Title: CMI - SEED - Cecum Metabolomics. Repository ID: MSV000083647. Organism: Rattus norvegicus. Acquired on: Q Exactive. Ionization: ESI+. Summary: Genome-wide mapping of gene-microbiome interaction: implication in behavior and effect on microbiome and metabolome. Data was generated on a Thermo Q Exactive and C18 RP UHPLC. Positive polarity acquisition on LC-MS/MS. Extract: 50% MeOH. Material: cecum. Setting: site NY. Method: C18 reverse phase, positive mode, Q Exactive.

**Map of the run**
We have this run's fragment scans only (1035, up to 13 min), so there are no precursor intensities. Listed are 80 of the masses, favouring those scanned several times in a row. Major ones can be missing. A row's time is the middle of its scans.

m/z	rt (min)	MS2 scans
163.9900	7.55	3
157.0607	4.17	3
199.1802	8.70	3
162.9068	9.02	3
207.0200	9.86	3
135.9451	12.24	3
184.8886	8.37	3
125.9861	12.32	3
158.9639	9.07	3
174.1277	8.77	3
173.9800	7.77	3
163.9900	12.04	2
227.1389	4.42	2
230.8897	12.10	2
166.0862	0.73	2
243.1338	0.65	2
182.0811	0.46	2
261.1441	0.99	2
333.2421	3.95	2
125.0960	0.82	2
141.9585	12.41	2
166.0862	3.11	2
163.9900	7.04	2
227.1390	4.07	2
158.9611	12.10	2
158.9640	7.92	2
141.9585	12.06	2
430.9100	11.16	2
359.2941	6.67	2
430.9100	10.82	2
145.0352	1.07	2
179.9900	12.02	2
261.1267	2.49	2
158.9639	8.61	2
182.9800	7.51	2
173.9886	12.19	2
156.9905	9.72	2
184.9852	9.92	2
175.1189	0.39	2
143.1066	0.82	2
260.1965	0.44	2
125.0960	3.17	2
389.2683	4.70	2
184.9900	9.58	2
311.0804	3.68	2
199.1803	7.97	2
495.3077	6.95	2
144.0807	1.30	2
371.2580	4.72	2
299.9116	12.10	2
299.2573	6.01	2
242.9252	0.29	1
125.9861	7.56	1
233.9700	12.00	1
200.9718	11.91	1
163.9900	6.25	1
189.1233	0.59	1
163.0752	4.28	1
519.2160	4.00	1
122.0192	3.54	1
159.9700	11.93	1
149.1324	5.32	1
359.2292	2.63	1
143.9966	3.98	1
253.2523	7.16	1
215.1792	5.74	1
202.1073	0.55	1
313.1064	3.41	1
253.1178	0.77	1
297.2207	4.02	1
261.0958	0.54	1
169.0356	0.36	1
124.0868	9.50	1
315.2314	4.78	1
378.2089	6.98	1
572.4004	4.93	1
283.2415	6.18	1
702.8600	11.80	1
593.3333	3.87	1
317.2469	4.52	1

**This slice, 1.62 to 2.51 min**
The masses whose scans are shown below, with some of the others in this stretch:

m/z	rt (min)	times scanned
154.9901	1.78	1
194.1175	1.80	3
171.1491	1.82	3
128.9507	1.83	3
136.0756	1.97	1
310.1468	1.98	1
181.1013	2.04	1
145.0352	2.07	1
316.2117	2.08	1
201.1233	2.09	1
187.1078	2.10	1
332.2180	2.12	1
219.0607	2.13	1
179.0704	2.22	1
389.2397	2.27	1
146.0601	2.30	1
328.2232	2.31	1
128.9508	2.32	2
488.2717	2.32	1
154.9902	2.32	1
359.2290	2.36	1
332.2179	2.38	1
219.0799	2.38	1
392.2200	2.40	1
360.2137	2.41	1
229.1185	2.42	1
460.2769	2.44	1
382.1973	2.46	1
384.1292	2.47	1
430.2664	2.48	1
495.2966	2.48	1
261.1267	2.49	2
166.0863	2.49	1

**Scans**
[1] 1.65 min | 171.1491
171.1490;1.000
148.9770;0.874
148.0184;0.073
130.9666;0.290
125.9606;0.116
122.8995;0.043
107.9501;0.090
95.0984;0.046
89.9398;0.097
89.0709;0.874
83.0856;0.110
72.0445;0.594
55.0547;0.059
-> [M+H]+ of C9H18N2O; best candidate, uncertain: 3-Cyclohexyl-1,1-dimethylurea, CN(C)C(=O)NC1CCCCC1. Confidence 0.60.
Structure candidates for C9H18N2O [M+H]+, most likely first: 3-Cyclohexyl-1,1-dimethylurea, CN(C)C(=O)NC1CCCCC1 (0.60); none of these (0.40)
Annotated peaks: m/z 55.0547 C4H7+; m/z 72.0445 C3H6NO+; m/z 83.0856 C6H11+; m/z 89.0709 C3H9N2O+; m/z 171.1490 C9H19N2O+ precursor

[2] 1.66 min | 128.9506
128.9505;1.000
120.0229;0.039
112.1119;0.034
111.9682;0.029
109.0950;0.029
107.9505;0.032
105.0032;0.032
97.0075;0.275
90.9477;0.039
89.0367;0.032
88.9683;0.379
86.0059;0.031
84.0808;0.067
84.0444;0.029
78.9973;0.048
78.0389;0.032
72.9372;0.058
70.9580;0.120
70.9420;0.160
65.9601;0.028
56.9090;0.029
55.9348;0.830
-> Likely inorganic or metal-containing ion. Confidence 0.80.

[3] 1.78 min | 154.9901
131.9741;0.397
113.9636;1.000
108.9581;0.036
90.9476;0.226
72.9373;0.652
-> Likely inorganic or metal-containing ion. Confidence 0.80.

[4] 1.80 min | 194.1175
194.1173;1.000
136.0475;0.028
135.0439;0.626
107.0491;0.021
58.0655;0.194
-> [M]+ of C11H16NO2; best candidate, uncertain: (4-carboxyphenyl)methyl-trimethylazanium, C[N+](C)(C)Cc1ccc(C(=O)O)cc1. Confidence 0.58.
Structure candidates for C11H16NO2 [M]+, most likely first: (4-carboxyphenyl)methyl-trimethylazanium, C[N+](C)(C)Cc1ccc(C(=O)O)cc1 (0.58); (3-carboxyphenyl)methyl-trimethylazanium, C[N+](C)(C)Cc1cccc(C(=O)O)c1 (0.06); none of these (0.36)
Annotated peaks: m/z 58.0655 C3H8N+; m/z 135.0439 C8H7O2+; m/z 194.1173 C11H16NO2+ precursor

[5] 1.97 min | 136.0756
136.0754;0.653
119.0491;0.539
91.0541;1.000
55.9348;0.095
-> The ion is C8H10NO+. Confidence 1.00.
Annotated peaks: m/z 91.0541 C7H7+; m/z 119.0491 C8H7O+; m/z 136.0754 C8H10NO+ precursor

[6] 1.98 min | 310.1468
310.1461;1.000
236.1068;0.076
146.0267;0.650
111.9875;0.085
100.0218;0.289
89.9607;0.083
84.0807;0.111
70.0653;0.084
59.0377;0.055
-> Ion formula probably C16H24NO3S+. This scan alone may not settle the call. Confidence 0.69.
Structure candidates for C16H23NO3S [M+H]+, most likely first: CCC(C)(C)c1ccc(OCC2NC(C(=O)O)CS2)cc1 (0.14); Cc1ccc(C(C)(C)C)c(OCC2NC(C(=O)O)CS2)c1 (0.03); none of these (0.83)
Annotated peaks: m/z 70.0653 C4H8N+; m/z 84.0807 C5H10N+; m/z 100.0218 C4H6NS+; m/z 146.0267 C5H8NO2S+; m/z 310.1461 C16H24NO3S+ precursor

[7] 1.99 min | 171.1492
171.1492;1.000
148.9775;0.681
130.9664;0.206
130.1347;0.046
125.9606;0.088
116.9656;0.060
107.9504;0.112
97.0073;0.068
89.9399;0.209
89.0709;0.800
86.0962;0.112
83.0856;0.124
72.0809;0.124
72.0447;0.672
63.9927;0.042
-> [M+H]+ of C9H18N2O; best candidate, uncertain: 3-Cyclohexyl-1,1-dimethylurea, CN(C)C(=O)NC1CCCCC1. Confidence 0.59.
Structure candidates for C9H18N2O [M+H]+, most likely first: 3-Cyclohexyl-1,1-dimethylurea, CN(C)C(=O)NC1CCCCC1 (0.59); none of these (0.41)
Annotated peaks: m/z 72.0447 C3H6NO+; m/z 72.0809 C4H10N+; m/z 83.0856 C6H11+; m/z 86.0962 C5H12N+; m/z 89.0709 C3H9N2O+; m/z 171.1492 C9H19N2O+ precursor

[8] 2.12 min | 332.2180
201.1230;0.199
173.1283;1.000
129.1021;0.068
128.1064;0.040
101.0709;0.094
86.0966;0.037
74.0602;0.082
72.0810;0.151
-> Likely formula C15H29N3O5 ([M+H]+, ion C15H30N3O5+). Confidence 1.00. Likely class: Carboxylic acids and derivatives.
Structure candidates for C15H29N3O5 [M+H]+, most likely first: Thr-Val-Leu, CC(C)CC(NC(=O)C(NC(=O)C(N)C(C)O)C(C)C)C(=O)O (0.21); Thr-Val-Ile, CCC(C)C(NC(=O)C(NC(=O)C(N)C(C)O)C(C)C)C(=O)O (0.09); none of these (0.70)
Annotated peaks: m/z 72.0810 C4H10N+; m/z 74.0602 C3H8NO+; m/z 101.0709 C4H9N2O+; m/z 128.1064 C7H14NO+; m/z 129.1021 C6H13N2O+; m/z 173.1283 C8H17N2O2+; m/z 201.1230 C9H17N2O3+

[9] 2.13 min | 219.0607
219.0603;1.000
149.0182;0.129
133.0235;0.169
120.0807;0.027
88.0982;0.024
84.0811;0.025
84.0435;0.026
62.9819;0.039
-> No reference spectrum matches. No confident formula.

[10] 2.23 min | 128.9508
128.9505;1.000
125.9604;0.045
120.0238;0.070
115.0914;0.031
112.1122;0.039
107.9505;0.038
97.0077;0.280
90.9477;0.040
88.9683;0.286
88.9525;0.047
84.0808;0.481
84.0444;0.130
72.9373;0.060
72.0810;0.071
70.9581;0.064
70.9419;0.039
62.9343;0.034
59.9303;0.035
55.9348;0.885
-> Likely inorganic or metal-containing ion. Confidence 0.80.

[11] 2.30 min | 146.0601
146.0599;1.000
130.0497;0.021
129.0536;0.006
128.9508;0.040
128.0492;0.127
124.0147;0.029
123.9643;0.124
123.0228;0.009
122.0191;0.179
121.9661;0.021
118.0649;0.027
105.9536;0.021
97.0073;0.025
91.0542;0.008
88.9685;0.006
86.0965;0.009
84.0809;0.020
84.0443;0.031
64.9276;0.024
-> The ion is C9H8NO+.

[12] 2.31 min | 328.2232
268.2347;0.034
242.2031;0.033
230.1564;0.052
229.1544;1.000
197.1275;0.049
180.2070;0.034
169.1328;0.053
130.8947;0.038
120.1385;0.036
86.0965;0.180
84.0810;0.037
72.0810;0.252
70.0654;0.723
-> Tentatively Diprotin B, CC(C)CC(NC(=O)C1CCCN1C(=O)C(N)C(C)C)C(=O)O or a related isomer (C16H29N3O4, [M+H]+). Confidence 0.52. Likely class: Carboxylic acids and derivatives.
Structure candidates for C16H29N3O4 [M+H]+, most likely first: Diprotin B, CC(C)CC(NC(=O)C1CCCN1C(=O)C(N)C(C)C)C(=O)O (0.30); CCC(C)C(NC(=O)C1CCCN1C(=O)C(N)C(C)C)C(=O)O (0.11); none of these (0.59)
Annotated peaks: m/z 70.0654 C4H8N+; m/z 72.0810 C4H10N+; m/z 86.0965 C5H12N+; m/z 169.1328 C9H17N2O+; m/z 197.1275 C10H17N2O2+; m/z 229.1544 C11H21N2O3+

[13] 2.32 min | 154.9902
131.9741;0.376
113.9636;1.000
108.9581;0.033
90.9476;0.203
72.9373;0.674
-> Likely inorganic or metal-containing ion. Confidence 0.80.

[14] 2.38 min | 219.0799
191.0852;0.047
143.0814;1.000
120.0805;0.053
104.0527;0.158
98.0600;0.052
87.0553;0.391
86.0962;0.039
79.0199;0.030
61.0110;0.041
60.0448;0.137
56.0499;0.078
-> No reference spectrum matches. Ranked ion formulas (unconfirmed): C8H15N2O3S+, score 0.84. Top candidate: [M+H]+ of C8H14N2O3S. If C8H15N2O3S+: assigned product ions: 191.0852 C7H15N2O2S+, 143.0814 C6H11N2O2+, 120.0805 C8H10N+, 104.0527 C4H10NS+, 98.0600 C5H8NO+, 87.0553 C3H7N2O+, 61.0110 C2H5S+, 60.0448 C2H6NO+, 56.0499 C3H6N+.

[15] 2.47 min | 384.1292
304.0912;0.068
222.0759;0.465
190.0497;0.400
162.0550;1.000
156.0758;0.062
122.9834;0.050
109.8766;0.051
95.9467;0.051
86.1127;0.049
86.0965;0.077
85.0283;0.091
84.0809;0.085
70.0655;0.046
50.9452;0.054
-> Likely formula C17H21NO9 ([M+H]+, ion C17H22NO9+). Confidence 0.78.
Annotated peaks: m/z 70.0655 C4H8N+; m/z 84.0809 C5H10N+; m/z 85.0283 C4H5O2+; m/z 86.0965 C5H12N+; m/z 162.0550 C9H8NO2+; m/z 190.0497 C10H8NO3+; m/z 222.0759 C11H12NO4+

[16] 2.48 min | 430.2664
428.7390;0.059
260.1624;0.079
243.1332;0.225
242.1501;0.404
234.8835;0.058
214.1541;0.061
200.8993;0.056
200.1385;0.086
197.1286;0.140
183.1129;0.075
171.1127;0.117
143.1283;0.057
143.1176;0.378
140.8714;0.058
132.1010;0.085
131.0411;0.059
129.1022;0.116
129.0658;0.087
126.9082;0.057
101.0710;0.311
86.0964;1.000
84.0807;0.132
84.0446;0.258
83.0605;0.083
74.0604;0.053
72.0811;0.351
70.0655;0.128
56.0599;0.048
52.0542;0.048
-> Ion formula probably C19H36N5O6+. Confidence 0.68.
Annotated peaks: m/z 70.0655 C4H8N+; m/z 72.0811 C4H10N+; m/z 74.0604 C3H8NO+; m/z 83.0605 C4H7N2+; m/z 84.0446 C4H6NO+; m/z 84.0807 C5H10N+; m/z 86.0964 C5H12N+; m/z 101.0710 C4H9N2O+; m/z 129.0658 C5H9N2O2+; m/z 129.1022 C6H13N2O+; m/z 132.1010 C6H14NO2+; m/z 143.1176 C7H15N2O+; m/z 143.1283 C6H15N4+; m/z 171.1127 C8H15N2O2+; m/z 183.1129 C9H15N2O2+; m/z 197.1286 C10H17N2O2+; m/z 200.1385 C9H18N3O2+; m/z 214.1541 C10H20N3O2+; m/z 242.1501 C11H20N3O3+; m/z 243.1332 C11H19N2O4+

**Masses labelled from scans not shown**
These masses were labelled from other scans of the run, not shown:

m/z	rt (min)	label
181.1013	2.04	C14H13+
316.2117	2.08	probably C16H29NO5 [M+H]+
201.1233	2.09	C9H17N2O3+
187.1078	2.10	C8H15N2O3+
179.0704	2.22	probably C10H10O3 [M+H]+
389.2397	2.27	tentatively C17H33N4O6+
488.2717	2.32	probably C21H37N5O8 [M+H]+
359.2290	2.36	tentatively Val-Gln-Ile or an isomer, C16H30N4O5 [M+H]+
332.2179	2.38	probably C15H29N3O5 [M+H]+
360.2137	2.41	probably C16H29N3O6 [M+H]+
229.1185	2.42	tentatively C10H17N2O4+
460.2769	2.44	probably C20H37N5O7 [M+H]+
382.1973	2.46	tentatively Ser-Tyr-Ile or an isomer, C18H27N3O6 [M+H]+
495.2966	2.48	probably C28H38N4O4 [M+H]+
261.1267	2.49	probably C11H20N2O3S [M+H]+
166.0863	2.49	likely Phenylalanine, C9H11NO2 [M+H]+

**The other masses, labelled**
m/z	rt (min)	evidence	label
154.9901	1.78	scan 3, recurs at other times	probably an inorganic or metal-containing ion (perhaps background, or a peak's tail)
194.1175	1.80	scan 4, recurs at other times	tentatively (4-carboxyphenyl)methyl-trimethylazanium, C11H16NO2 [M]+, usually a lab contaminant (perhaps background, or a peak's tail)
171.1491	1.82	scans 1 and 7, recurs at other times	tentatively 3-Cyclohexyl-1,1-dimethylurea, C9H18N2O [M+H]+ (perhaps background, or a peak's tail)
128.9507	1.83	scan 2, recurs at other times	probably an inorganic or metal-containing ion (perhaps background, or a peak's tail)
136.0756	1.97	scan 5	C8H10NO+
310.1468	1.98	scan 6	tentatively C16H24NO3S+
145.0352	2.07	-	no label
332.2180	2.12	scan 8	probably C15H29N3O5 [M+H]+
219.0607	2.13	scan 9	no label
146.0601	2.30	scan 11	probably C9H8NO+
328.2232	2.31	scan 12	tentatively Diprotin B or an isomer, C16H29N3O4 [M+H]+
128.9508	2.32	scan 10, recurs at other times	probably an inorganic or metal-containing ion (perhaps background, or a peak's tail)
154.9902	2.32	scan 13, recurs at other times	probably an inorganic or metal-containing ion (perhaps background, or a peak's tail)
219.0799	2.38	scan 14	no label
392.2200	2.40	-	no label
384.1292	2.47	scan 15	probably C17H21NO9 [M+H]+
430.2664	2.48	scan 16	tentatively C19H36N5O6+